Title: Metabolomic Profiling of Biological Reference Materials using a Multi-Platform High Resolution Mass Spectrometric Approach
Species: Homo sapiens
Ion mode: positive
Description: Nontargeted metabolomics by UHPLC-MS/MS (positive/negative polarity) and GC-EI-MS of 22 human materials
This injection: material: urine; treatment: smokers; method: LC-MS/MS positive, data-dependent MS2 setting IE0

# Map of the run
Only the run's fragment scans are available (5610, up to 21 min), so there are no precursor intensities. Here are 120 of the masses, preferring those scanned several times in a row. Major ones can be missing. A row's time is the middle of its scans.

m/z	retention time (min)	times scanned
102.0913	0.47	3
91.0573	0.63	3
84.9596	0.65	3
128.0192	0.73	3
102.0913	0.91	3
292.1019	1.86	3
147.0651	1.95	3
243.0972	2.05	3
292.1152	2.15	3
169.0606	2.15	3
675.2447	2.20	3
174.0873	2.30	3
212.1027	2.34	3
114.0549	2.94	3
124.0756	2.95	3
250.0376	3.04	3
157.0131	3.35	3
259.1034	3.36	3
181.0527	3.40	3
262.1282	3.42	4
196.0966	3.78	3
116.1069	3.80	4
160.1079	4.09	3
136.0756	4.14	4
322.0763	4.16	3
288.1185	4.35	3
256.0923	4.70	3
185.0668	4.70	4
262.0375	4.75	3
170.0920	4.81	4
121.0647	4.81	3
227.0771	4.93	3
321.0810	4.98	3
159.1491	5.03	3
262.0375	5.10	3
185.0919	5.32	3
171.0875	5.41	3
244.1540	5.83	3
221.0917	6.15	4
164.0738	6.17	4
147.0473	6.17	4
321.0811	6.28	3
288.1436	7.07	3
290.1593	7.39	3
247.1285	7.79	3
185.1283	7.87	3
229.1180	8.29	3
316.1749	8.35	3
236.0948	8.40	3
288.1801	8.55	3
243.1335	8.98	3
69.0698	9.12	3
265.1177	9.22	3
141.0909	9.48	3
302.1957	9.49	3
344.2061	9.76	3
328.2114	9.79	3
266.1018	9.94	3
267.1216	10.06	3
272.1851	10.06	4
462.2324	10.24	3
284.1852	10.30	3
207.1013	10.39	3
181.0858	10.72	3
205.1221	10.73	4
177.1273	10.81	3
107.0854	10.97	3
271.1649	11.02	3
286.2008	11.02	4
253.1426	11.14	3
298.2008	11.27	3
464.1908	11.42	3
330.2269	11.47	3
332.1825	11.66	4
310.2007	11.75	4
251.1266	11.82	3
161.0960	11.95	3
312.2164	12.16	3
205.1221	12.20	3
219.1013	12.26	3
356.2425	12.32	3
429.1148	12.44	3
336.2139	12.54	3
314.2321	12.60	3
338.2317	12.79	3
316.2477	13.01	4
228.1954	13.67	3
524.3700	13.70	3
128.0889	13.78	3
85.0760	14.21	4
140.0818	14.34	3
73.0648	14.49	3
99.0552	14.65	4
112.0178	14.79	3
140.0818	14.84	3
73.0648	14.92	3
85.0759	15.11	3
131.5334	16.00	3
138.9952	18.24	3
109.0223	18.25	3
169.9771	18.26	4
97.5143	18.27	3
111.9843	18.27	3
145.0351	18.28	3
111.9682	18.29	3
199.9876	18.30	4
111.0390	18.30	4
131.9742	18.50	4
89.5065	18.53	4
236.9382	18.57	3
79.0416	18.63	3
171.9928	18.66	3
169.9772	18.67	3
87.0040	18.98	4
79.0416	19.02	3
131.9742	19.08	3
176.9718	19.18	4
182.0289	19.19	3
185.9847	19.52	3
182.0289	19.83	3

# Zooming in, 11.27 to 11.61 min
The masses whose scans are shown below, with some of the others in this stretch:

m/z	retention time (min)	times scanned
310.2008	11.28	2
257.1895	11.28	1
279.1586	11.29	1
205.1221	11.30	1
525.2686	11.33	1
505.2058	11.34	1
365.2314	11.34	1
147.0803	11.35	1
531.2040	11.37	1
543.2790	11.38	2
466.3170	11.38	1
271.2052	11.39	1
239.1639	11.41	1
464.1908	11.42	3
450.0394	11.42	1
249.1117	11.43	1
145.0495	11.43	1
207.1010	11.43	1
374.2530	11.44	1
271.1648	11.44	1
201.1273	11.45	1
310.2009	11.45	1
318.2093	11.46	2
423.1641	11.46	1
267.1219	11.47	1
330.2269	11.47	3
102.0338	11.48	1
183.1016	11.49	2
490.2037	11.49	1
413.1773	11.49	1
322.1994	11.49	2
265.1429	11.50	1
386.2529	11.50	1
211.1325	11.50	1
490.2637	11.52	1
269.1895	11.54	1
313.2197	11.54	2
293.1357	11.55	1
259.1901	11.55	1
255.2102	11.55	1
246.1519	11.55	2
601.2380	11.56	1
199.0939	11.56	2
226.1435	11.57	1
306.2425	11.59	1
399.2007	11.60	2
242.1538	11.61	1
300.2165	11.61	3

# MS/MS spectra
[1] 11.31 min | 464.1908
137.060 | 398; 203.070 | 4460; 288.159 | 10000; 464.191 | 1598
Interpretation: The ion is C23H30NO9+. Likely class: Organooxygen compounds.
Peak formulas, by exact mass:
464.191: precursor
288.159: C17H22NO3+
203.070: C12H11O3+

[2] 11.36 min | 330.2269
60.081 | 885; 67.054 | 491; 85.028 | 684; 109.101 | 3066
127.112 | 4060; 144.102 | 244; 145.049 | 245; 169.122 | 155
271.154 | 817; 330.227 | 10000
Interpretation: Likely formula C17H31NO5 ([M+H]+, ion C17H32NO5+).
Peak formulas, by exact mass:
330.227: precursor
271.154: C14H23O5+ loss of C3H9N
145.049: C6H9O4+
144.102: C7H14NO2+
127.112: C8H15O+
109.101: C8H13+
85.028: C4H5O2+
67.054: C5H7+
60.081: C3H10N+

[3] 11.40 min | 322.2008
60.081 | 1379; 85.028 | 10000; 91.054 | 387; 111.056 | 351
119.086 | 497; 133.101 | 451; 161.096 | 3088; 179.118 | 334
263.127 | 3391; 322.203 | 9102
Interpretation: Likely formula C18H27NO4 ([M+H]+, ion C18H28NO4+). Likely class: Fatty Acyls.
Peak formulas, by exact mass:
322.203: precursor
263.127: C15H19O4+ loss of C3H9N
161.096: C11H13O+
133.101: C10H13+
119.086: C9H11+
85.028: C4H5O2+
60.081: C3H10N+

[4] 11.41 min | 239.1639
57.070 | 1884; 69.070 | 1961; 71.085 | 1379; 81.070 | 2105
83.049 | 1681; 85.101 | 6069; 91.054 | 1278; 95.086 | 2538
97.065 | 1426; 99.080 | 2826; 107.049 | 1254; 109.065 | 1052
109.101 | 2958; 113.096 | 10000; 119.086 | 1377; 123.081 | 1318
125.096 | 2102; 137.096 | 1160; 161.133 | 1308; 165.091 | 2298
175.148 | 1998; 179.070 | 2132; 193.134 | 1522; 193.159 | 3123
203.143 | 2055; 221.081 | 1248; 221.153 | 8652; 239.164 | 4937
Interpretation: The ion is C14H23O3+.
Peak formulas, by exact mass:
239.164: precursor
221.153: C14H21O2+ loss of H2O
203.143: C14H19O+ loss of 2 H2O
193.159: C13H21O+ loss of CH2O2
175.148: C13H19+ loss of CH2O2 + H2O
165.091: C10H13O2+ loss of C4H10O
161.133: C12H17+ loss of C2H6O3
137.096: C9H13O+
125.096: C8H13O+
123.081: C8H11O+
119.086: C9H11+
113.096: C7H13O+
109.101: C8H13+
109.065: C7H9O+
107.049: C7H7O+
99.080: C6H11O+
97.065: C6H9O+
95.086: C7H11+
91.054: C7H7+
85.101: C6H13+
83.049: C5H7O+
81.070: C6H9+
71.085: C5H11+
69.070: C5H9+
57.070: C4H9+

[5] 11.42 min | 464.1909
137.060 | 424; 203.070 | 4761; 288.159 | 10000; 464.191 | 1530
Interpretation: Likely formula C23H29NO9 ([M+H]+, ion C23H30NO9+). Likely class: Organooxygen compounds.
Chance of each structure for C23H29NO9 [M+H]+:
0.21 COc1cc(C=CC=CC(=O)N2CCCCC2)ccc1OC1OC(C(=O)O)C(O)C(O)C1O (in silico)
0.03 COc1ccc(C=CC=CC(=O)N2CCCCC2)cc1OC1OC(C(=O)O)C(O)C(O)C1O (in silico)
0.76 other
Peak formulas, by exact mass:
464.191: precursor
288.159: C17H22NO3+
203.070: C12H11O3+
137.060: C8H9O2+

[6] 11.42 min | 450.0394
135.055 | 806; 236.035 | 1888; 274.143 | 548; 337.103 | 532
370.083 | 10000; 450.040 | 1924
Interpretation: [M+H]+ of C16H14F3N3O5S2; a weak lead is Cc1c(OCC(F)(F)F)ccnc1CSc1nc2ccc(OS(=O)(=O)O)cc2[nH]1 or something close to it.
Chance of each structure for C16H14F3N3O5S2 [M+H]+:
0.20 Cc1c(OCC(F)(F)F)ccnc1CSc1nc2ccc(OS(=O)(=O)O)cc2[nH]1
0.20 Cc1c(OCC(F)(F)F)ccnc1CSc1nc2c(OS(=O)(=O)O)cccc2[nH]1
0.60 other
Peak formulas, by exact mass:
450.040: precursor
370.083: C16H15F3N3O2S+ loss of SO3
135.055: C7H7N2O+

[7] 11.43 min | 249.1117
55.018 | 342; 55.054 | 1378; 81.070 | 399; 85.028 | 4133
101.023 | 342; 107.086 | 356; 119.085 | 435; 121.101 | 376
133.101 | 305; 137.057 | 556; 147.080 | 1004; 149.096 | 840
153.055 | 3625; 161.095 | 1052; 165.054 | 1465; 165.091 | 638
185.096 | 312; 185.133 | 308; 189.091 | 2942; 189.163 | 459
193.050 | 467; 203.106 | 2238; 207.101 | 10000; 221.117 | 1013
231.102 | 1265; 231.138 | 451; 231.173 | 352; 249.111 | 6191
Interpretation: The ion is C14H17O4+.
Peak formulas, by exact mass:
249.111: precursor
231.102: C14H15O3+ loss of H2O
221.117: C13H17O3+ loss of CO
207.101: C12H15O3+ loss of C2H2O
203.106: C13H15O2+ loss of CH2O2
193.050: C10H9O4+ loss of C4H8
189.091: C12H13O2+ loss of C2H4O2
165.091: C10H13O2+ loss of C4H4O2
165.054: C9H9O3+ loss of C5H8O
161.095: C11H13O+ loss of C3H4O3
153.055: C8H9O3+ loss of C6H8O
149.096: C10H13O+
147.080: C10H11O+
119.085: C9H11+
85.028: C4H5O2+
55.054: C4H7+

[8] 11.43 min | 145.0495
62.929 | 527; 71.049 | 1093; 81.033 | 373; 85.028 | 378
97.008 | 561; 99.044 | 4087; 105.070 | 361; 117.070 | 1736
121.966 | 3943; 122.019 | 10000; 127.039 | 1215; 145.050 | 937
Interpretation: The ion is C6H9O4+. Some main peaks are unassigned, so the spectrum may be mixed.

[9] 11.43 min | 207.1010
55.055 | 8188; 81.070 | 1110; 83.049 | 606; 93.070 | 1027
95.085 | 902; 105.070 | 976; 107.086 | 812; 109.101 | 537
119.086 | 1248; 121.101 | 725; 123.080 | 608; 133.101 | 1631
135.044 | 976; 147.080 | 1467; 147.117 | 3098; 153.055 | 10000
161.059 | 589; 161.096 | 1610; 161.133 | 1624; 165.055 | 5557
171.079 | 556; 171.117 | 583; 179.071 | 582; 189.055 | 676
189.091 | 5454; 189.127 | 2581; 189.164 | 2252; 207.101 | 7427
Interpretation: The ion is C12H15O3+.
Peak formulas, by exact mass:
207.101: precursor
189.091: C12H13O2+ loss of H2O
179.071: C10H11O3+ loss of C2H4
165.055: C9H9O3+ loss of C3H6
161.096: C11H13O+ loss of CH2O2
161.059: C10H9O2+ loss of C2H6O
153.055: C8H9O3+ loss of C4H6
147.080: C10H11O+ loss of C2H4O2
135.044: C8H7O2+ loss of C4H8O
133.101: C10H13+ loss of C2H2O3
123.080: C8H11O+ loss of C4H4O2
121.101: C9H13+ loss of C3H2O3
119.086: C9H11+ loss of C3H4O3
109.101: C8H13+ loss of C4H2O3
107.086: C8H11+
105.070: C8H9+
95.085: C7H11+
93.070: C7H9+
83.049: C5H7O+
81.070: C6H9+
55.055: C4H7+

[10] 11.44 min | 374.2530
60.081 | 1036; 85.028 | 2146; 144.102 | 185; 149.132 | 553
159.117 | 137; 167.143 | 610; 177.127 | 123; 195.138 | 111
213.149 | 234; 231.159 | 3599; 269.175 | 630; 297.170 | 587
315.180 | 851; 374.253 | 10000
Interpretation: CAR 12:1;O2, C19H35NO6, [M+H]+; acylcarnitine by its class-specific fragments.
Peak formulas, by exact mass:
374.253: precursor
315.180: C16H27O6+ loss of C3H9N
297.170: C16H25O5+
269.175: C15H25O4+
231.159: C12H23O4+
213.149: C12H21O3+
167.143: C11H19O+
149.132: C11H17+
144.102: C7H14NO2+
85.028: C4H5O2+
60.081: C3H10N+

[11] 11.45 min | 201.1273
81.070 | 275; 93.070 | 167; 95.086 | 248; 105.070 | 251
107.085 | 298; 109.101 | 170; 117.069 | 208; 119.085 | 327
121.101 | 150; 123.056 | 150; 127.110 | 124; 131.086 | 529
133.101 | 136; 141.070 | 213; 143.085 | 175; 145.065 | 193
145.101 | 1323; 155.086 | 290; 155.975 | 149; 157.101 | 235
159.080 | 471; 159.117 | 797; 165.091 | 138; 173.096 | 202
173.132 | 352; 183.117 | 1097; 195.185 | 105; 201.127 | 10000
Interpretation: The ion is C14H17O+.
Peak formulas, by exact mass:
201.127: precursor
183.117: C14H15+ loss of H2O
173.132: C13H17+ loss of CO
173.096: C12H13O+ loss of C2H4
159.117: C12H15+ loss of C2H2O
159.080: C11H11O+ loss of C3H6
157.101: C12H13+ loss of C2H4O
155.086: C12H11+ loss of C2H6O
145.101: C11H13+ loss of C3H4O
145.065: C10H9O+ loss of C4H8
143.085: C11H11+ loss of C3H6O
141.070: C11H9+ loss of C3H8O
133.101: C10H13+ loss of C4H4O
131.086: C10H11+ loss of C4H6O
121.101: C9H13+ loss of C5H4O
119.085: C9H11+ loss of C5H6O
117.069: C9H9+ loss of C5H8O
109.101: C8H13+ loss of C6H4O
107.085: C8H11+ loss of C6H6O
105.070: C8H9+ loss of C6H8O
95.086: C7H11+
93.070: C7H9+
81.070: C6H9+

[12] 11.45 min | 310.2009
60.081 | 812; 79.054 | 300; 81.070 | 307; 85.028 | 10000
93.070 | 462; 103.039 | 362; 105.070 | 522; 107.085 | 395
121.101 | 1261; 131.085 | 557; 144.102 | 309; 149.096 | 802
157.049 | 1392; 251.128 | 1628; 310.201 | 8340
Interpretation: CAR 10:3, C17H27NO4, [M+H]+; acylcarnitine by its class-specific fragments.
Peak formulas, by exact mass:
310.201: precursor
251.128: C14H19O4+ loss of C3H9N
157.049: C7H9O4+
149.096: C10H13O+
131.085: C10H11+
121.101: C9H13+
105.070: C8H9+
93.070: C7H9+
85.028: C4H5O2+
60.081: C3H10N+

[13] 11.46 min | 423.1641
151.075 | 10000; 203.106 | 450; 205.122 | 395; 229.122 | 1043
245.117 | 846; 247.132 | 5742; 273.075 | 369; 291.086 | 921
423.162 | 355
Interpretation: Tentative composition C21H27O9+.
Chance of each structure for C21H28O10 [M+H-H2O]+:
0.28 gamma-CEHC glucuronide, Cc1c(OC2OC(C(=O)O)C(O)C(O)C2O)cc2c(c1C)OC(C)(CCC(=O)O)CC2
0.72 other
Peak formulas, by exact mass:
423.162: precursor
291.086: C15H15O6+
247.132: C15H19O3+
245.117: C15H17O3+
229.122: C15H17O2+
203.106: C13H15O2+
151.075: C9H11O2+

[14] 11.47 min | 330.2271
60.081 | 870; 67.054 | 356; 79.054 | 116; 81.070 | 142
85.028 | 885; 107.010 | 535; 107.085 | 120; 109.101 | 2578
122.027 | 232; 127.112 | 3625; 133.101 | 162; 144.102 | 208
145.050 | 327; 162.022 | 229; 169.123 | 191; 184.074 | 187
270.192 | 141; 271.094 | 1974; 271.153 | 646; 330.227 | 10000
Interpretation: Likely formula C17H31NO5 ([M+H]+, ion C17H32NO5+).
Peak formulas, by exact mass:
330.227: precursor
169.123: C10H17O2+
145.050: C6H9O4+
144.102: C7H14NO2+
133.101: C10H13+
127.112: C8H15O+
109.101: C8H13+
85.028: C4H5O2+
67.054: C5H7+
60.081: C3H10N+

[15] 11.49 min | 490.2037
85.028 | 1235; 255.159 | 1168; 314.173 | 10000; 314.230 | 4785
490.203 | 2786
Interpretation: Mass differences fit C6H8O6 to 314.173. By mass alone: 85.028 C4H5O2+.

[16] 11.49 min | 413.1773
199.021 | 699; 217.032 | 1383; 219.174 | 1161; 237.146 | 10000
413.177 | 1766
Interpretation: Likely formula C18H30O9 ([M+Na]+, ion C18H30NaO9+).
Peak formulas, by exact mass:
413.177: precursor
237.146: C12H22NaO3+
219.174: C15H23O+
217.032: C6H10NaO7+
199.021: C6H8NaO6+

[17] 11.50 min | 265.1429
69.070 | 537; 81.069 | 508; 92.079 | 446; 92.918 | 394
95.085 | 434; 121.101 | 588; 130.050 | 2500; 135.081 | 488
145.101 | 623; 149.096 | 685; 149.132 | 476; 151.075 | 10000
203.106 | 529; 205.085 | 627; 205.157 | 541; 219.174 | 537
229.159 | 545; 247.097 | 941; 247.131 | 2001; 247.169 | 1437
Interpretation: Likely formula C15H20O4 ([M+H]+, ion C15H21O4+).
Chance of each structure for C15H20O4 [M+H]+:
0.27 Gamma-CEHC, Cc1c(O)cc2c(c1C)OC(C)(CCC(=O)O)CC2
0.09 Cc1cc(O)c(C)c2c1OC(C)(CCC(=O)O)CC2
0.64 other
Peak formulas, by exact mass:
203.106: C13H15O2+ loss of C2H6O2
151.075: C9H11O2+
149.132: C11H17+
149.096: C10H13O+
145.101: C11H13+
135.081: C9H11O+
121.101: C9H13+
95.085: C7H11+
81.069: C6H9+
69.070: C5H9+

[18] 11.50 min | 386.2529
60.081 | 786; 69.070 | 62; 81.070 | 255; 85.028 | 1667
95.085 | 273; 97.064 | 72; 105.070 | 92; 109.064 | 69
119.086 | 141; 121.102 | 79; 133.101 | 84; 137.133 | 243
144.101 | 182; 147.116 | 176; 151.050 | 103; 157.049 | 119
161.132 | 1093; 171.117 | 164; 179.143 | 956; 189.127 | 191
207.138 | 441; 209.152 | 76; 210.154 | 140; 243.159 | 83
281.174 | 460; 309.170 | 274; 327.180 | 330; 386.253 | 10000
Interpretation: Lipid: CAR 13:2;O2 (C20H35NO6, [M+H]+).
Peak formulas, by exact mass:
386.253: precursor
327.180: C17H27O6+ loss of C3H9N
309.170: C17H25O5+
281.174: C16H25O4+
243.159: C13H23O4+
207.138: C13H19O2+
189.127: C13H17O+
179.143: C12H19O+
171.117: C13H15+
161.132: C12H17+
157.049: C7H9O4+
147.116: C11H15+
144.101: C7H14NO2+
137.133: C10H17+
133.101: C10H13+
121.102: C9H13+
119.086: C9H11+
109.064: C7H9O+
105.070: C8H9+
97.064: C6H9O+
95.085: C7H11+
85.028: C4H5O2+
81.070: C6H9+
60.081: C3H10N+

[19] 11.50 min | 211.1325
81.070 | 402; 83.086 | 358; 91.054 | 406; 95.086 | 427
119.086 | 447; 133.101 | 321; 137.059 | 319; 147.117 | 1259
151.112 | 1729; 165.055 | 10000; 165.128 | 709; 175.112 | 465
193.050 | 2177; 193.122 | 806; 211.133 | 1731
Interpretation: The ion is C12H19O3+. Some main peaks are unassigned, so the spectrum may be mixed.

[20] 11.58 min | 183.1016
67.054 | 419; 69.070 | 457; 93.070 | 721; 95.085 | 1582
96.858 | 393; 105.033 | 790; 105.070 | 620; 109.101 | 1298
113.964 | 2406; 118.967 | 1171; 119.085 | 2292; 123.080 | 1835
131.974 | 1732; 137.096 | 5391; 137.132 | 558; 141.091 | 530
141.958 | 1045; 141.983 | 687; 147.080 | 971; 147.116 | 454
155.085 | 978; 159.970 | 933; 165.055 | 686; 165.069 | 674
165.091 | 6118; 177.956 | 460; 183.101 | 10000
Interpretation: Likely formula C10H14O3 ([M+H]+, ion C10H15O3+).
Peak formulas, by exact mass:
183.101: precursor
165.091: C10H13O2+ loss of H2O
147.080: C10H11O+ loss of 2 H2O
141.091: C8H13O2+ loss of C2H2O
137.096: C9H13O+ loss of CH2O2
123.080: C8H11O+ loss of C2H4O2
119.085: C9H11+ loss of CH2O2 + H2O
109.101: C8H13+ loss of C2H2O3
105.070: C8H9+ loss of C2H6O3
105.033: C7H5O+
95.085: C7H11+ loss of C3H4O3
93.070: C7H9+ loss of C3H6O3
69.070: C5H9+
67.054: C5H7+

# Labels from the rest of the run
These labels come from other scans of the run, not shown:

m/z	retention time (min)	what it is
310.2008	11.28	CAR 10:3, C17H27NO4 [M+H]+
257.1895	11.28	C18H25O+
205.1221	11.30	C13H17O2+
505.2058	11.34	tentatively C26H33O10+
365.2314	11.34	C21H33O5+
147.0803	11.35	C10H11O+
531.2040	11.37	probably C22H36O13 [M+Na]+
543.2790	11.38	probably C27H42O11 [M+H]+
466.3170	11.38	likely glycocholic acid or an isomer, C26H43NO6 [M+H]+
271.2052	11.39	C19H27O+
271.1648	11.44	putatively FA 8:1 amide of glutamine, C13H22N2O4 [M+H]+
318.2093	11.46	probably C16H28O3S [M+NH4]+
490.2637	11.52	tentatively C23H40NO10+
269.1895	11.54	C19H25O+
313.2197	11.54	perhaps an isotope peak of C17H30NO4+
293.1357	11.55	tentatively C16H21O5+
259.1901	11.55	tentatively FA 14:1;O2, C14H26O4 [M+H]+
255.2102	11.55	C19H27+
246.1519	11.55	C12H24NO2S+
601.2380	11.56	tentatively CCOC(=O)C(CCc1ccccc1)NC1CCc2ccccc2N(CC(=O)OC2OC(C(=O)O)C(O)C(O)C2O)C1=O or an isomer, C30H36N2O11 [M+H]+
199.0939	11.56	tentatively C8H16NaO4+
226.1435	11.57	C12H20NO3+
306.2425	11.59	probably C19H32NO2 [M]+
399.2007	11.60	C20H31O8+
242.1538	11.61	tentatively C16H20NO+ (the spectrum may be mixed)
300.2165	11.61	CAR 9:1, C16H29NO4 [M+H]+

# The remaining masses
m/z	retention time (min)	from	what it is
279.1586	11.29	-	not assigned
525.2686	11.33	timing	probably [M+H-H2O]+ of the molecule that gives 543.2790 (C27H42O11)
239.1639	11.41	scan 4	C14H23O3+
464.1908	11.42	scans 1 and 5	probably C23H29NO9 [M+H]+
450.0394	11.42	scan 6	tentatively Cc1c(OCC(F)(F)F)ccnc1CSc1nc2ccc(OS(=O)(=O)O)cc2[nH]1 or an isomer, C16H14F3N3O5S2 [M+H]+
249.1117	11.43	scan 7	C14H17O4+
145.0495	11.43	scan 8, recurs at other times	probably C6H9O4+ (the spectrum may be mixed) (perhaps background, or a peak's tail)
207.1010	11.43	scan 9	C12H15O3+
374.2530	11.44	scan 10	CAR 12:1;O2, C19H35NO6 [M+H]+
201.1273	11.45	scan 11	C14H17O+
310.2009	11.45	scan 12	CAR 10:3, C17H27NO4 [M+H]+
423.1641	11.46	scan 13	tentatively C21H27O9+
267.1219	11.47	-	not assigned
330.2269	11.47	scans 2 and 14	probably C17H31NO5 [M+H]+
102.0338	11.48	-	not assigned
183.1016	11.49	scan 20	probably C10H14O3 [M+H]+
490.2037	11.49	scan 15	not assigned
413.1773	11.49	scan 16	probably C18H30O9 [M+Na]+
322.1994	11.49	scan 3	probably C18H27NO4 [M+H]+
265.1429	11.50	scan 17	probably C15H20O4 [M+H]+
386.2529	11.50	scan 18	CAR 13:2;O2, C20H35NO6 [M+H]+
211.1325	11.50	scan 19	probably C12H19O3+ (the spectrum may be mixed)

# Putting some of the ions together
- At 11.38 min, 2 masses probably come from one molecule, C27H42O11: 543.2790 [M+H]+ and 525.2686 [M+H-H2O]+.